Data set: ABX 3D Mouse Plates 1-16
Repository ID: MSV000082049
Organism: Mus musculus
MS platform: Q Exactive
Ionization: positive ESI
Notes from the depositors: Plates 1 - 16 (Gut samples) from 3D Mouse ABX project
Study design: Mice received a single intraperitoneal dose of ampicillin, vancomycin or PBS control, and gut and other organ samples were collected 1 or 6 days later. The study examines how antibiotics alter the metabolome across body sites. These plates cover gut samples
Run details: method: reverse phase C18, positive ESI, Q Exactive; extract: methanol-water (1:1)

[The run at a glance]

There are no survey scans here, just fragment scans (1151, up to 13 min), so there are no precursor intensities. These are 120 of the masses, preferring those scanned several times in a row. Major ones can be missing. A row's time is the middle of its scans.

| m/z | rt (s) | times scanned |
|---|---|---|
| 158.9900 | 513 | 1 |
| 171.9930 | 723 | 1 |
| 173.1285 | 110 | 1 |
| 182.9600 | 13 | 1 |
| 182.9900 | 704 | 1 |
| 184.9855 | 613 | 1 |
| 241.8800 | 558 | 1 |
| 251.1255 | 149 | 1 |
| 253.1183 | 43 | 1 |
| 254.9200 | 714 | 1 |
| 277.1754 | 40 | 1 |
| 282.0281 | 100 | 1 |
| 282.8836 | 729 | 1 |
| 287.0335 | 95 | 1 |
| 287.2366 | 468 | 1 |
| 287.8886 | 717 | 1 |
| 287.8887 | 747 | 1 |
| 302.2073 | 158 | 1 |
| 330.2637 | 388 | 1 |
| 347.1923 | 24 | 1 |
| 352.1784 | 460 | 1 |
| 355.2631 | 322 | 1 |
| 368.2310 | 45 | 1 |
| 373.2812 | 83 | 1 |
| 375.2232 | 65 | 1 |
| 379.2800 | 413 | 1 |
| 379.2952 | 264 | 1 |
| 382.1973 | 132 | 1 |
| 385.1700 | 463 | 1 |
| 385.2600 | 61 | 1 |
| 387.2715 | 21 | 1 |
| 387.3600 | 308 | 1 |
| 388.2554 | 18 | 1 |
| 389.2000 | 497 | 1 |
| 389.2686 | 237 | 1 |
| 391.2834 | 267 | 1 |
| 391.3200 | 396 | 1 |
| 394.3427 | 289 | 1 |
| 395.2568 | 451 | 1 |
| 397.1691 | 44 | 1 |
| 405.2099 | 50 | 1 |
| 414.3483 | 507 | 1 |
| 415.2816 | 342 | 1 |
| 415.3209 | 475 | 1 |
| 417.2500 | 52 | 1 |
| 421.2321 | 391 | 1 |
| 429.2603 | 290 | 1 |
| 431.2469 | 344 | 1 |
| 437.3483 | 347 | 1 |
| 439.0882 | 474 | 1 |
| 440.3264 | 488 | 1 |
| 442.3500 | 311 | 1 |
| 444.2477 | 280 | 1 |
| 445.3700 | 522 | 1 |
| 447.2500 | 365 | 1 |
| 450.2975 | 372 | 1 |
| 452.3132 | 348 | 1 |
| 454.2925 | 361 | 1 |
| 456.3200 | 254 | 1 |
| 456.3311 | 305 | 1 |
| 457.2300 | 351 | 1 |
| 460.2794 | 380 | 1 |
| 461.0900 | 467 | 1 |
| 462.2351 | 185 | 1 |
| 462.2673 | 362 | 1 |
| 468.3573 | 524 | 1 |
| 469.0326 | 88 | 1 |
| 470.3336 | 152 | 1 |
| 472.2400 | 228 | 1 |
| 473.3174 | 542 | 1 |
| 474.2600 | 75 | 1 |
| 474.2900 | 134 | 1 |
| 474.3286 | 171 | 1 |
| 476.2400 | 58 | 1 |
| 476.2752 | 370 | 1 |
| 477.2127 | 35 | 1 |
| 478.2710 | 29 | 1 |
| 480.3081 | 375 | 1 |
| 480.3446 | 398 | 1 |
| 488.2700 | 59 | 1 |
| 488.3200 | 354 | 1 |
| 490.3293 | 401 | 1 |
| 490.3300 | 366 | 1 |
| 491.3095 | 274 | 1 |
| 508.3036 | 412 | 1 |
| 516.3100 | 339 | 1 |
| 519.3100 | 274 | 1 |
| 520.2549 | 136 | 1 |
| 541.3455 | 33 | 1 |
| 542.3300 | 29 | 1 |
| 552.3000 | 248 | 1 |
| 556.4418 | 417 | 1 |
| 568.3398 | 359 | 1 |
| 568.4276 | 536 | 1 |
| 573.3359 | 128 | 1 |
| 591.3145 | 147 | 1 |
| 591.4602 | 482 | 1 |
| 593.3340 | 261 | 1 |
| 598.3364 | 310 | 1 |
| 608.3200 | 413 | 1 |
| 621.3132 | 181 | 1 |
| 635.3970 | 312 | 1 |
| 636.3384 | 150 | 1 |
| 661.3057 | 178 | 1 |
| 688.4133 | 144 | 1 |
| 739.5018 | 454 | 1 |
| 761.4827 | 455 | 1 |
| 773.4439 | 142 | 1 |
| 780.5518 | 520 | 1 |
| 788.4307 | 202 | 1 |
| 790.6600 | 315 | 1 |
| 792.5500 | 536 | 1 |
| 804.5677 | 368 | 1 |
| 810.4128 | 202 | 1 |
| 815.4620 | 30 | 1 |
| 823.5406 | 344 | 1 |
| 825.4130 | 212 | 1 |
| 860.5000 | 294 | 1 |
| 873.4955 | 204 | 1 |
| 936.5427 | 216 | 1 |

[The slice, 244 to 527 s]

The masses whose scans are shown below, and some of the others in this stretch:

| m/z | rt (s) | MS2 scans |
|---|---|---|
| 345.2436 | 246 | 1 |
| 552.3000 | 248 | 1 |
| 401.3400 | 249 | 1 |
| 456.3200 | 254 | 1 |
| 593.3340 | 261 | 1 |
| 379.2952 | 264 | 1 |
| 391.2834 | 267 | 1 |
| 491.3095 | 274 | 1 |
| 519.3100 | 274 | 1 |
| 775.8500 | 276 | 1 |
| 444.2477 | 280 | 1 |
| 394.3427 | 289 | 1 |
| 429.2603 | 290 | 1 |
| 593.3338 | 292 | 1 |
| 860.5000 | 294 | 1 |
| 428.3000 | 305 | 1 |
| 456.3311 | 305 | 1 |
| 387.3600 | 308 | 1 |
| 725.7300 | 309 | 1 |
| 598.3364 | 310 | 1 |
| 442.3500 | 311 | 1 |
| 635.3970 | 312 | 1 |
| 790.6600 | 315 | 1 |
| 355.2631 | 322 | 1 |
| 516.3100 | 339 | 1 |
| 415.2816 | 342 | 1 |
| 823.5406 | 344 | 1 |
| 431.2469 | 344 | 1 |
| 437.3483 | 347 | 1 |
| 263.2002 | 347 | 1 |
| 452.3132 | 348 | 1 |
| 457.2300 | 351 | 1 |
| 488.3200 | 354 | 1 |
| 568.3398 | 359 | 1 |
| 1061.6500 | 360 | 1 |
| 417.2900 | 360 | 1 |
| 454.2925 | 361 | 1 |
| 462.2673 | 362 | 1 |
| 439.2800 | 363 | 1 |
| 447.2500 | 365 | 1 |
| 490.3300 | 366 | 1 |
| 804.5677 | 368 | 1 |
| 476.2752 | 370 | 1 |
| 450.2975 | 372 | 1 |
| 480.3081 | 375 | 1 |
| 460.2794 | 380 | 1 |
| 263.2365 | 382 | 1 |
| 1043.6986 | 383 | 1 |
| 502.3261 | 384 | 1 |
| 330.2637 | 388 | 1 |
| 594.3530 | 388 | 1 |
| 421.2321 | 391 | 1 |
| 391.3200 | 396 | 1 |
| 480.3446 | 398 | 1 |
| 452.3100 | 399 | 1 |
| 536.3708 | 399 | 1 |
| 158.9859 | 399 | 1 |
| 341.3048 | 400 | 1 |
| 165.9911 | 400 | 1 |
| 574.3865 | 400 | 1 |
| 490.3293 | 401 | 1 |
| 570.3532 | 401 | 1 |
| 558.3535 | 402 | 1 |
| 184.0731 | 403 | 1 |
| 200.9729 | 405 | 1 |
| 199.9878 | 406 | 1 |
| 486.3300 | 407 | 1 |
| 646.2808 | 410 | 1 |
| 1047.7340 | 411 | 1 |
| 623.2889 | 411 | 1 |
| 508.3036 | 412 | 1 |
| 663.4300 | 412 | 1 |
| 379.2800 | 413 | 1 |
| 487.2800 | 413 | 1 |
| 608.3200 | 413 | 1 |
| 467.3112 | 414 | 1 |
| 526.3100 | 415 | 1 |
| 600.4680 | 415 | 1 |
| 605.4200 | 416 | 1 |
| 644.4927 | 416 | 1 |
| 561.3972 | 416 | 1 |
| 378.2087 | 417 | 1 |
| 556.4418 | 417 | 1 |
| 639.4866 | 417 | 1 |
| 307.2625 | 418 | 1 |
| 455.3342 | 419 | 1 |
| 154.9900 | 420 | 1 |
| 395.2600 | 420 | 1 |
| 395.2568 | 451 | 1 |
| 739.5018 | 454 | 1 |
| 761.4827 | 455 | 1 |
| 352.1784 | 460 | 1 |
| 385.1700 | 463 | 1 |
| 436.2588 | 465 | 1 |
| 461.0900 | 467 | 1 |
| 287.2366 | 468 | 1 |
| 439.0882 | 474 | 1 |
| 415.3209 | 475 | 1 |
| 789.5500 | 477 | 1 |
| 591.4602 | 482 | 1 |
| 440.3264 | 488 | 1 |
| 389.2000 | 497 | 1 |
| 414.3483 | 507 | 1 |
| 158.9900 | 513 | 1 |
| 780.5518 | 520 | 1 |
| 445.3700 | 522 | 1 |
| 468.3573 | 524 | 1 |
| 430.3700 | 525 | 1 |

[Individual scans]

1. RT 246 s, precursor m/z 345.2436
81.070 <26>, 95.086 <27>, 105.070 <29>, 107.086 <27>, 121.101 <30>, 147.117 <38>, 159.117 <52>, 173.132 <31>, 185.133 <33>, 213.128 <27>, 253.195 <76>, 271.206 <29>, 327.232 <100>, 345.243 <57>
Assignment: Fragments with one fitting formula: 173.132 C13H17+, 159.117 C12H15+, 147.117 C11H15+, 121.101 C9H13+, 107.086 C8H11+, 105.070 C8H9+, 95.086 C7H11+, 81.070 C6H9+.

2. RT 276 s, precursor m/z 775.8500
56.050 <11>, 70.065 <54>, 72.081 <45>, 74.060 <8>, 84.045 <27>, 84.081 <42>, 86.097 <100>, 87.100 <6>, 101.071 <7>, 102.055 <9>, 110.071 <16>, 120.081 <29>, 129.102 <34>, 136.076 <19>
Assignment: Fragments with one fitting formula: 136.076 C8H10NO+, 129.102 C6H13N2O+, 120.081 C8H10N+, 110.071 C5H8N3+, 102.055 C4H8NO2+, 101.071 C4H9N2O+, 86.097 C5H12N+, 84.081 C5H10N+, 84.045 C4H6NO+, 74.060 C3H8NO+, 72.081 C4H10N+, 70.065 C4H8N+, 56.050 C3H6N+. Commonly read as 136.076 (tyrosine immonium), 120.081 (phenylalanine immonium), 110.071 (histidine immonium), though other structures fit.

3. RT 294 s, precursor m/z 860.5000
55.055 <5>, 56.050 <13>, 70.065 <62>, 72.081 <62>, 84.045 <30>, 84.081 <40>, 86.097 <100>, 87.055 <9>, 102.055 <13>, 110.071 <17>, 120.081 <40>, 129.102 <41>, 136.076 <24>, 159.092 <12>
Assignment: Fragments with one fitting formula: 159.092 C10H11N2+, 136.076 C8H10NO+, 129.102 C6H13N2O+, 120.081 C8H10N+, 110.071 C5H8N3+, 102.055 C4H8NO2+, 87.055 C3H7N2O+, 86.097 C5H12N+, 84.081 C5H10N+, 84.045 C4H6NO+, 72.081 C4H10N+, 70.065 C4H8N+, 56.050 C3H6N+, 55.055 C4H7+. Commonly read as 136.076 (tyrosine immonium), 120.081 (phenylalanine immonium), 110.071 (histidine immonium), though other structures fit.

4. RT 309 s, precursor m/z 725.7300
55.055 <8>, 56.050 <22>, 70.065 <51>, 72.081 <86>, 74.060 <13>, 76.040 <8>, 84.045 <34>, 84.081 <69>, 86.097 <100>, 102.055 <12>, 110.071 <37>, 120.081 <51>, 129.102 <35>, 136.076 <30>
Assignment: Fragments with one fitting formula: 136.076 C8H10NO+, 129.102 C6H13N2O+, 120.081 C8H10N+, 110.071 C5H8N3+, 102.055 C4H8NO2+, 86.097 C5H12N+, 84.081 C5H10N+, 84.045 C4H6NO+, 76.040 C2H6NO2+, 74.060 C3H8NO+, 72.081 C4H10N+, 70.065 C4H8N+, 56.050 C3H6N+, 55.055 C4H7+. Commonly read as 136.076 (tyrosine immonium), 120.081 (phenylalanine immonium), 110.071 (histidine immonium), though other structures fit. Tentative formulas, best first: C49H93N2O+, score 0.16.

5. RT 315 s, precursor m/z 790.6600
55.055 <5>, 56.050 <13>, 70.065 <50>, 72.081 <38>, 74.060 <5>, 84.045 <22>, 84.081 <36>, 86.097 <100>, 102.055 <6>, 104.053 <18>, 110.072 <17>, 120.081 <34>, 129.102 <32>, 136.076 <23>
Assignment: Fragments with one fitting formula: 136.076 C8H10NO+, 129.102 C6H13N2O+, 120.081 C8H10N+, 110.072 C5H8N3+, 102.055 C4H8NO2+, 86.097 C5H12N+, 84.081 C5H10N+, 84.045 C4H6NO+, 74.060 C3H8NO+, 72.081 C4H10N+, 70.065 C4H8N+, 56.050 C3H6N+. Commonly read as 136.076 (tyrosine immonium), 120.081 (phenylalanine immonium), 110.072 (histidine immonium), though other structures fit.

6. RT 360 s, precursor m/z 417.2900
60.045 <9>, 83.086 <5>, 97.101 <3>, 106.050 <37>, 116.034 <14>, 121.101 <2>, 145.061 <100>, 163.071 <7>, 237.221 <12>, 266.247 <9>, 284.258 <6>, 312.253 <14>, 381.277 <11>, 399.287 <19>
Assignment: Fragments with one fitting formula: 145.061 C5H9N2O3+, 116.034 C4H6NO3+, 106.050 C3H8NO3+, 83.086 C6H11+, 60.045 C2H6NO+.

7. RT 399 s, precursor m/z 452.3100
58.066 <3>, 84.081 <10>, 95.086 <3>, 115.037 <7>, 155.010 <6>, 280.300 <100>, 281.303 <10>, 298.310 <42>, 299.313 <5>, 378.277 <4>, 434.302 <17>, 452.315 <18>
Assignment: Fragments with one fitting formula: 84.081 C5H10N+. Tentative formulas, best first: C24H42N3O5+, score 0.25.

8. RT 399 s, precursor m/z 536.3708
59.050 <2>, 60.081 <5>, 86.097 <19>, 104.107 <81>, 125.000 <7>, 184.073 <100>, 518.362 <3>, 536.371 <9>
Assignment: LPC 19:1, C27H54NO7P, [M+H]+; lysophosphatidylcholine by its class-specific fragments.
Assigned peaks:
- 60.081 C3H10N+
- 86.097 C5H12N+
- 104.107 C5H14NO+
- 125.000 C2H6O4P+
- 184.073 C5H15NO4P+
- 536.371 precursor

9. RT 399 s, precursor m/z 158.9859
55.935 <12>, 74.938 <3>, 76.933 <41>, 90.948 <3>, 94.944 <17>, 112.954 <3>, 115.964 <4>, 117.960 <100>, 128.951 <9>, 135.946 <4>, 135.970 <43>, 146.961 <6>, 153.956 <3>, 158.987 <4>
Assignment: Reads as inorganic or metal-containing ion.

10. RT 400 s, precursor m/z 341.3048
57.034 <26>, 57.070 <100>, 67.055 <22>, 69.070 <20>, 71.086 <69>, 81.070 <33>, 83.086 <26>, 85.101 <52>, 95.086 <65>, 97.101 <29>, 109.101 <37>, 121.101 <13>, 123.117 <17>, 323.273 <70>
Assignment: Fragments with one fitting formula: 123.117 C9H15+, 121.101 C9H13+, 109.101 C8H13+, 97.101 C7H13+, 95.086 C7H11+, 85.101 C6H13+, 83.086 C6H11+, 81.070 C6H9+, 71.086 C5H11+, 69.070 C5H9+, 67.055 C5H7+, 57.070 C4H9+, 57.034 C3H5O+.

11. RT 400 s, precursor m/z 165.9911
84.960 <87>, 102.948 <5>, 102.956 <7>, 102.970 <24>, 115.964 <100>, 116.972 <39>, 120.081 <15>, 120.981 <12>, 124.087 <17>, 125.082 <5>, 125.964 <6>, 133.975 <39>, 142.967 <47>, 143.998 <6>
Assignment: Reads as inorganic or metal-containing ion.

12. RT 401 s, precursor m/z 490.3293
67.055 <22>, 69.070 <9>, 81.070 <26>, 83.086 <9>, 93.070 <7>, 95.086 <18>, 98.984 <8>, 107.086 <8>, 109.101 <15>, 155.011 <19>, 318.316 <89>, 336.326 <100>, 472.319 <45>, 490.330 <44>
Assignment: C25H49NO6P+; most likely C25H48NO6P as [M+H]+. No structure assigned.
Possible structures for C25H48NO6P [M+H]+ (probability):
- CCCCCC=CCC=CCC=CCCCCCCCNCCOP(=O)(O)OCC(O)CO (in silico), p=0.06
- something else, p=0.94
Assigned peaks:
- 67.055 C5H7+
- 69.070 C5H9+
- 81.070 C6H9+
- 83.086 C6H11+
- 93.070 C7H9+
- 95.086 C7H11+
- 98.984 H4O4P+
- 107.086 C8H11+
- 109.101 C8H13+
- 155.011 C3H8O5P+
- 318.316 C22H40N+
- 336.326 C22H42NO+
- 472.319 C25H47NO5P+ (H2O lost)
- 490.330 precursor

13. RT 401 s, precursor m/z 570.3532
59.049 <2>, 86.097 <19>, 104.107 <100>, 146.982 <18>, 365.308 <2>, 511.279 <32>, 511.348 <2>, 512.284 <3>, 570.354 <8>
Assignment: Tentatively the lipid LPC 20:2 (C28H54NO7P, [M+Na]+).
Assigned peaks:
- 86.097 C5H12N+
- 104.107 C5H14NO+
- 146.982 C2H5NaO4P+
- 511.279 C25H45NaO7P+ (C3H9N lost)
- 570.354 precursor

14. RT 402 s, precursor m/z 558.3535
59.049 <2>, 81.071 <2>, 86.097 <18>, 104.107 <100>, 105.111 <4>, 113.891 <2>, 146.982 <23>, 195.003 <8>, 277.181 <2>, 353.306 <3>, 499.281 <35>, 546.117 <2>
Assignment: Elutes with scan 8, and the two masses fit one molecule, C27H54NO7P, as [M+H]+ there and [M+Na]+ here. Tentatively the lipid LPC 19:1 (C27H54NO7P, [M+Na]+).
Assigned peaks:
- 86.097 C5H12N+
- 104.107 C5H14NO+
- 146.982 C2H5NaO4P+
- 195.003 C3H9NaO6P+
- 499.281 C24H45NaO7P+ (C3H9N lost)

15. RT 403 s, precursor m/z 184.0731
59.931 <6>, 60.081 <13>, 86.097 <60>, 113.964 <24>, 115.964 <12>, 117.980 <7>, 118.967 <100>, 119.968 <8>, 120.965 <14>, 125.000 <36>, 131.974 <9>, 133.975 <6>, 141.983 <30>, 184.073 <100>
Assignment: The ion is C5H15NO4P+.

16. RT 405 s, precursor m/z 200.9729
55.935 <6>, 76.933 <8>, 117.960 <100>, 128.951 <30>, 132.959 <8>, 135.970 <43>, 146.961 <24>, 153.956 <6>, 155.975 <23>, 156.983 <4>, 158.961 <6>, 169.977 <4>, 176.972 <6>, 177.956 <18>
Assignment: Reads as inorganic or metal-containing ion.

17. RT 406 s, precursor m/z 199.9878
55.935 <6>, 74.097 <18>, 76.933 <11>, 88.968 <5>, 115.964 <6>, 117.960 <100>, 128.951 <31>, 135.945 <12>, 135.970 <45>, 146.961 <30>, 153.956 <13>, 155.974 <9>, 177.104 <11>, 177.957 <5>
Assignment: Reads as inorganic or metal-containing ion.

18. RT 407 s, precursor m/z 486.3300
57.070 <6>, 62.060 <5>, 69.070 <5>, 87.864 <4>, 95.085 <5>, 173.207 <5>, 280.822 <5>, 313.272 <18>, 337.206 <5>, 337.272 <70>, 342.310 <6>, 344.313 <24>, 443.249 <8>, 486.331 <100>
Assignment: Fragments with one fitting formula: 95.085 C7H11+, 69.070 C5H9+, 62.060 C2H8NO+, 57.070 C4H9+.

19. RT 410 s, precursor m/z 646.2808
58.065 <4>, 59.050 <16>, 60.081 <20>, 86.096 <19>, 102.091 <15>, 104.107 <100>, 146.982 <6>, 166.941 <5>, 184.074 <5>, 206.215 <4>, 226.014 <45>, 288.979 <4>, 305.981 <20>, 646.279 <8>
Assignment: Fragments with one fitting formula: 104.107 C5H14NO+, 102.091 C5H12NO+, 86.096 C5H12N+, 60.081 C3H10N+, 59.050 C3H7O+. Commonly read as 104.107 (choline), though other structures fit.

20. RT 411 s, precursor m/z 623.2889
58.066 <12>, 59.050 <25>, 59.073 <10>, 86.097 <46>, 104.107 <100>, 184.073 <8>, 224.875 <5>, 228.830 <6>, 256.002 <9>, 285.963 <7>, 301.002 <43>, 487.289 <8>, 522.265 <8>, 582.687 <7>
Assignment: Fragments with one fitting formula: 104.107 C5H14NO+, 86.097 C5H12N+, 59.050 C3H7O+, 58.066 C3H8N+. Commonly read as 104.107 (choline), though other structures fit.

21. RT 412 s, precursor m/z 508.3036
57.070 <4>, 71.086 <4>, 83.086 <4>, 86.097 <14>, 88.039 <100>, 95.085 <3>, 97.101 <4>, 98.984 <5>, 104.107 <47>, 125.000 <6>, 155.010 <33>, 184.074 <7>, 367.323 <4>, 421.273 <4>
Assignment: Tentative composition C24H47NO8P+. Likely class: Glycerophospholipids.
Assigned peaks:
- 57.070 C4H9+
- 71.086 C5H11+
- 83.086 C6H11+
- 86.097 C5H12N+
- 88.039 C3H6NO2+
- 98.984 H4O4P+
- 104.107 C5H14NO+
- 125.000 C2H6O4P+
- 155.010 C3H8O5P+
- 184.074 C5H15NO4P+
- 421.273 C21H42O6P+ (C3H5NO2 lost)

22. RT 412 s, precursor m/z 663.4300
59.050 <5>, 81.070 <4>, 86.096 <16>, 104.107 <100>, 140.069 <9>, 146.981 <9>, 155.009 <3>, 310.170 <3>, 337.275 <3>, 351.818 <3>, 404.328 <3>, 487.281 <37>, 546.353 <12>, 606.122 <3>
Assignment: Tentative composition C31H65N2NaO9P+. Another ion of the same compound would help confirm this.
Assigned peaks:
- 59.050 C3H7O+
- 86.096 C5H12N+
- 104.107 C5H14NO+
- 140.069 C5H11NNaO2+
- 146.981 C2H5NaO4P+
- 487.281 C23H45NaO7P+
- 546.353 C26H54NNaO7P+

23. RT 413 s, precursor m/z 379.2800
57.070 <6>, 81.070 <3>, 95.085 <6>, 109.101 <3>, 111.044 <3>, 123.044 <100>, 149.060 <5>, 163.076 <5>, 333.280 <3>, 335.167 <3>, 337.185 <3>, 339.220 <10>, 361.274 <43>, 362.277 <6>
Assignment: Fragments with one fitting formula: 123.044 C7H7O2+, 95.085 C7H11+, 57.070 C4H9+.

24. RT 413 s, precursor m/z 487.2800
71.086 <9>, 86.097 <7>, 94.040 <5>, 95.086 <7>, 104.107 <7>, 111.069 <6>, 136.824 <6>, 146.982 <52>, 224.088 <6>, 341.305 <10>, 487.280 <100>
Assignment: Fragments with one fitting formula: 104.107 C5H14NO+, 95.086 C7H11+, 94.040 C4H4N3+, 86.097 C5H12N+, 71.086 C5H11+.

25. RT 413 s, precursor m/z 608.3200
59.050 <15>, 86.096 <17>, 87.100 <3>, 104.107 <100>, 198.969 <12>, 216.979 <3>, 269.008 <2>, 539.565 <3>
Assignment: Fragments with one fitting formula: 104.107 C5H14NO+, 86.096 C5H12N+, 59.050 C3H7O+. Commonly read as 104.107 (choline), 86.096 (leucine or isoleucine immonium), though other structures fit.

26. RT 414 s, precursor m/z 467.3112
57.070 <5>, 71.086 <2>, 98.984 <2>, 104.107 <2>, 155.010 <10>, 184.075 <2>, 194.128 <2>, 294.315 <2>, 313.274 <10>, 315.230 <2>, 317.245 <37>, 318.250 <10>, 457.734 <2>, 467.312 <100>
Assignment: Tentative composition C28H44NaO4+. This scan alone may not settle the call.
Assigned peaks:
- 57.070 C4H9+
- 71.086 C5H11+
- 313.274 C19H37O3+
- 315.230 C19H32NaO2+
- 317.245 C19H34NaO2+
- 467.312 precursor

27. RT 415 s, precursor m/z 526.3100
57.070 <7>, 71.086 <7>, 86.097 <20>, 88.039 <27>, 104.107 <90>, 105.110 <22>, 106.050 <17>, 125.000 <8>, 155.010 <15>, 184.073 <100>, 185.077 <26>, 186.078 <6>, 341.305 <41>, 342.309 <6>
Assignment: Fragments with one fitting formula: 106.050 C3H8NO3+, 104.107 C5H14NO+, 88.039 C3H6NO2+, 86.097 C5H12N+, 71.086 C5H11+, 57.070 C4H9+. Commonly read as 104.107 (choline), though other structures fit.

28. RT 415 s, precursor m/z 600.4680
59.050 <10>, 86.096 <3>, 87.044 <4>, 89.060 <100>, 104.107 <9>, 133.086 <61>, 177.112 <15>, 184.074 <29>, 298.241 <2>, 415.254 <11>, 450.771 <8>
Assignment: [M+NH4]+ of C30H62O10; probably Polidocanol, CCCCCCCCCCCCOCCOCCOCCOCCOCCOCCOCCOCCOCCO or a near isomer. Likely class: Organooxygen compounds.
Assigned peaks:
- 59.050 C3H7O+
- 89.060 C4H9O2+
- 133.086 C6H13O3+
- 177.112 C8H17O4+
- 415.254 C18H39O10+

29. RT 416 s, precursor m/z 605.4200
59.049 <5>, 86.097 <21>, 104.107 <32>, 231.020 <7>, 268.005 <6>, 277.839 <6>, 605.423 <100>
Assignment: Tentative composition C35H58N4NaOS+. This scan alone may not settle the call.
Assigned peaks:
- 59.049 C3H7O+
- 86.097 C5H12N+
- 104.107 C5H14NO+
- 605.423 precursor

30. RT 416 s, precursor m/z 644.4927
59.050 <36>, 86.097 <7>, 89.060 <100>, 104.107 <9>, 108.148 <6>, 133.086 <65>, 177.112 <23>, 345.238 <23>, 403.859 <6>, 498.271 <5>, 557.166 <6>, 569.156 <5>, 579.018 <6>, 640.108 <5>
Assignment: [M+NH4]+ of C32H66O11; a weak lead is CCCCCCCCCCCCOCCOCCOCCOCCOCCOCCOCCOCCOCCOCCO or something close to it.
Assigned peaks:
- 59.050 C3H7O+
- 89.060 C4H9O2+
- 133.086 C6H13O3+
- 177.112 C8H17O4+

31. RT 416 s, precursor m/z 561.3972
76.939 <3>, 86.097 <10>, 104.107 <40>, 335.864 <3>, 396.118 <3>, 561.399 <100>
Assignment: Fragments with one fitting formula: 104.107 C5H14NO+, 86.097 C5H12N+. Commonly read as 104.107 (choline), 86.097 (leucine or isoleucine immonium), though other structures fit.

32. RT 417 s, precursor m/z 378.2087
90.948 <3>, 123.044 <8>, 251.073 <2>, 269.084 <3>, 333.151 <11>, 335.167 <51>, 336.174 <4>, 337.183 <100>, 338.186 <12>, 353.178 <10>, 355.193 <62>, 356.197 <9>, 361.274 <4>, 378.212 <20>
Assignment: Neutral losses: C2H7N to 333.151. Fragments with one fitting formula: 123.044 C7H7O2+.

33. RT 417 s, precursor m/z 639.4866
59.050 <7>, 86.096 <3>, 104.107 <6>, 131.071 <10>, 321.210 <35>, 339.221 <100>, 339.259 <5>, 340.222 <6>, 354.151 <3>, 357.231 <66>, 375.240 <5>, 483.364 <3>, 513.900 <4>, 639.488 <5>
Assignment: Fragments with one fitting formula: 131.071 C6H11O3+, 104.107 C5H14NO+, 59.050 C3H7O+.

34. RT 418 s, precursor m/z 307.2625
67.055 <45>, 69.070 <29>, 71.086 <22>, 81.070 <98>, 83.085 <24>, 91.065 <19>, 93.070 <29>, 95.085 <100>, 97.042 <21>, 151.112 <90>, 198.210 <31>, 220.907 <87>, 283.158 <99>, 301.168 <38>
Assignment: Tentatively the lipid FA 20:3 (C20H34O2, [M+H]+).
Assigned peaks:
- 67.055 C5H7+
- 69.070 C5H9+
- 71.086 C5H11+
- 81.070 C6H9+
- 83.085 C6H11+
- 93.070 C7H9+
- 95.085 C7H11+
- 151.112 C10H15O+

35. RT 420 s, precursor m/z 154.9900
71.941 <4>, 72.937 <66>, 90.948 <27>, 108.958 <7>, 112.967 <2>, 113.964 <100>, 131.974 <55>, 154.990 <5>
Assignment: Reads as inorganic or metal-containing ion.

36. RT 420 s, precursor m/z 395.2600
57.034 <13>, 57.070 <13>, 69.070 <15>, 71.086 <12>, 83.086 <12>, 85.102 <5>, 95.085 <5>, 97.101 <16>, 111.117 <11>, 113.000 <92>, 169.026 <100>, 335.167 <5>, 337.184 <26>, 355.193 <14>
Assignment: Fragments with one fitting formula: 111.117 C8H15+, 97.101 C7H13+, 95.085 C7H11+, 85.102 C6H13+, 83.086 C6H11+, 71.086 C5H11+, 69.070 C5H9+, 57.070 C4H9+, 57.034 C3H5O+.

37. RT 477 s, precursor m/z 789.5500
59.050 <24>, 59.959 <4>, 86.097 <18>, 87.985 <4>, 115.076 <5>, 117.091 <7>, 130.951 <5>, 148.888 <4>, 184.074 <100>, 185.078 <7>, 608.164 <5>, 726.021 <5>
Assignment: Tentatively the lipid PS 36:2 (C42H78NO10P, [M+H]+). What was isolated is the M+1 isotope of that ion.

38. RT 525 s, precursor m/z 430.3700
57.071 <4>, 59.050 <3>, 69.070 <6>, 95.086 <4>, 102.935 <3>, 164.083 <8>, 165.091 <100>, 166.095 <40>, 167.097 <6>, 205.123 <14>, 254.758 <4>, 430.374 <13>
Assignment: Fragments with one fitting formula: 165.091 C10H13O2+, 69.070 C5H9+.

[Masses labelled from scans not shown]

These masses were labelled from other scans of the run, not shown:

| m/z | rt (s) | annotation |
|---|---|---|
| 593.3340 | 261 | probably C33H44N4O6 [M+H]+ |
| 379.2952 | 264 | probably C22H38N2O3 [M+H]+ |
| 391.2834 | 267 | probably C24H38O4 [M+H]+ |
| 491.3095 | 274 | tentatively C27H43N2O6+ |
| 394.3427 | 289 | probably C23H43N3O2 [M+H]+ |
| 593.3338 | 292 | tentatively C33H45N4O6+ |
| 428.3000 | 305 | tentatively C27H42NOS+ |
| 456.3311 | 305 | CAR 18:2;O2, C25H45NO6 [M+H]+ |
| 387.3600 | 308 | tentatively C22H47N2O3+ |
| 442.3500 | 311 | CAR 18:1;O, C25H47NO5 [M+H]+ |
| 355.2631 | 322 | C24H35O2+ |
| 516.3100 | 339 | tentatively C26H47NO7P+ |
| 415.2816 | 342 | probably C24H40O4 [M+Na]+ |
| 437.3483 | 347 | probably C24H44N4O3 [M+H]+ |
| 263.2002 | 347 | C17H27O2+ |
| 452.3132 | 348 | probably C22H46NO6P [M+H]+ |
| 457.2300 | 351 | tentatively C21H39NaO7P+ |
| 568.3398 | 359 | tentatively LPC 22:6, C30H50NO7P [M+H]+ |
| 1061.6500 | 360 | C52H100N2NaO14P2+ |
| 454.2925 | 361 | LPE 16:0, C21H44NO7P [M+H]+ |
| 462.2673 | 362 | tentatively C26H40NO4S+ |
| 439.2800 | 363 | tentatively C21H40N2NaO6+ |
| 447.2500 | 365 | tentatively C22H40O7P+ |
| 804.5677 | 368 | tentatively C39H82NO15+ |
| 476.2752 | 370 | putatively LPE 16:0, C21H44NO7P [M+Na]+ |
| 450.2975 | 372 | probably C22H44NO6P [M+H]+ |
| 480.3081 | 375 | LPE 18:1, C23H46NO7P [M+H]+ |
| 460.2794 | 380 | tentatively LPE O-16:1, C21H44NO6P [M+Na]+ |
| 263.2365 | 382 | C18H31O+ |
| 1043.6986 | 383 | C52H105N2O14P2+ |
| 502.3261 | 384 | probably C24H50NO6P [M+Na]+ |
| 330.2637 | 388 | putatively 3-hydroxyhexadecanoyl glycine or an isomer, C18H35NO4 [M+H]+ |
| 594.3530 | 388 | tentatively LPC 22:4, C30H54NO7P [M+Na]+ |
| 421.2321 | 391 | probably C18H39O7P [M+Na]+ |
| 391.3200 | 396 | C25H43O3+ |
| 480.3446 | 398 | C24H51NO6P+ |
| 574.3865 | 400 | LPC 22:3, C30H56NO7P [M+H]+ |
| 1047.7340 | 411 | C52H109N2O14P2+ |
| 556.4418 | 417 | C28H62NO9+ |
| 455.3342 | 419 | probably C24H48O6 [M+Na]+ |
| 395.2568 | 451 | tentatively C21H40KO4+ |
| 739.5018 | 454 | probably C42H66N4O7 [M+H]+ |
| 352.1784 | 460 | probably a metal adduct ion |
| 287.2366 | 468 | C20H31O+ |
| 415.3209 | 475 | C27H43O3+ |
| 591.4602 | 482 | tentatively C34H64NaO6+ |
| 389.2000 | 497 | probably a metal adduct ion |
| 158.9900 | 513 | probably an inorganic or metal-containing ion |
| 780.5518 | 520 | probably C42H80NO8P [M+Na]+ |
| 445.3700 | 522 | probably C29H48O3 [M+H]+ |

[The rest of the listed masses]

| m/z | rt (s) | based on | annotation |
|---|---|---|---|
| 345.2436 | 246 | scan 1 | unknown |
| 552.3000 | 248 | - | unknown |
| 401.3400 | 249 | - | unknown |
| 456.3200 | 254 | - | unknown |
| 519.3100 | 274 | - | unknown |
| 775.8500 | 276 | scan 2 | unknown |
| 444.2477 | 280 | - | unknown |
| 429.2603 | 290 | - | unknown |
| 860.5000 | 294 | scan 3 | unknown |
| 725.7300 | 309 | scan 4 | unknown |
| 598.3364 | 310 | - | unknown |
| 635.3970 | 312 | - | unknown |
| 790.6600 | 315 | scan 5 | unknown |
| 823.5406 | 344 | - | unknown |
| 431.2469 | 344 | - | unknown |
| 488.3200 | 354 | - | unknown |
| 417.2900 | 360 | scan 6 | unknown |
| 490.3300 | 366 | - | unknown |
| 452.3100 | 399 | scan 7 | unknown |
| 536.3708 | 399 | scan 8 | LPC 19:1, C27H54NO7P [M+H]+ |
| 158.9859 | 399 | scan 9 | probably an inorganic or metal-containing ion |
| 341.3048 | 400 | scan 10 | unknown |
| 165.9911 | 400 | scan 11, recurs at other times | probably an inorganic or metal-containing ion (perhaps background, or a peak's tail) |
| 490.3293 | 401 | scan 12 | probably C25H48NO6P [M+H]+ |
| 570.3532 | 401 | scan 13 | tentatively LPC 20:2, C28H54NO7P [M+Na]+ |
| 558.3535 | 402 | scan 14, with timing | probably [M+Na]+ of the molecule that gives 536.3708 (LPC 19:1) |
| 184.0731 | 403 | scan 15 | probably C5H15NO4P+ |
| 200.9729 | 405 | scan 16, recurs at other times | probably an inorganic or metal-containing ion (perhaps background, or a peak's tail) |
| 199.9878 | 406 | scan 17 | probably an inorganic or metal-containing ion |
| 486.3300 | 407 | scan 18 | unknown |
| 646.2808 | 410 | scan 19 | unknown |
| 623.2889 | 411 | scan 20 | unknown |
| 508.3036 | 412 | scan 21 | tentatively C24H47NO8P+ |
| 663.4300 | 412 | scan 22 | tentatively C31H65N2NaO9P+ |
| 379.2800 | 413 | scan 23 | unknown |
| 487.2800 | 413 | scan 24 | unknown |
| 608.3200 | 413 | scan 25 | unknown |
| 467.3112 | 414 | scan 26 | tentatively C28H44NaO4+ |
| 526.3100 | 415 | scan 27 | unknown |
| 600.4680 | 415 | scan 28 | likely Polidocanol or an isomer, C30H62O10 [M+NH4]+, usually a lab contaminant |
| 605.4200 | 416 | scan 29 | tentatively C35H58N4NaOS+ |
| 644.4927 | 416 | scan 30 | tentatively CCCCCCCCCCCCOCCOCCOCCOCCOCCOCCOCCOCCOCCOCCO or an isomer, C32H66O11 [M+NH4]+, usually a lab contaminant |
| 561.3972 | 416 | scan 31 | unknown |
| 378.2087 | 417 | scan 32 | unknown |
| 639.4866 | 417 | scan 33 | unknown |
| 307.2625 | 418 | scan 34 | tentatively FA 20:3, C20H34O2 [M+H]+ |
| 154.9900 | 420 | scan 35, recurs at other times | probably an inorganic or metal-containing ion (perhaps background, or a peak's tail) |
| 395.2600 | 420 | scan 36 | unknown |
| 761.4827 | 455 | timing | probably [M+Na]+ of the molecule that gives 739.5018 (C42H66N4O7) |
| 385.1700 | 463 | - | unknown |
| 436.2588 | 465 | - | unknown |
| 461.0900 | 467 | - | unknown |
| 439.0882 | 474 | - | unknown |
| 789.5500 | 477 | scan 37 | perhaps an isotope peak of C42H79NO10P+ |
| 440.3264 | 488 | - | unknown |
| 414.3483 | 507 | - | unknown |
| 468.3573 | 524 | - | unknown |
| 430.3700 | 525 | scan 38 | unknown |

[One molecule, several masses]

- At 399 s, 2 masses probably come from one molecule, LPC 19:1 (C27H54NO7P): 536.3708 [M+H]+ and 558.3535 [M+Na]+.
- At 454 s, 2 masses probably come from one molecule, C42H66N4O7: 739.5018 [M+H]+ and 761.4827 [M+Na]+.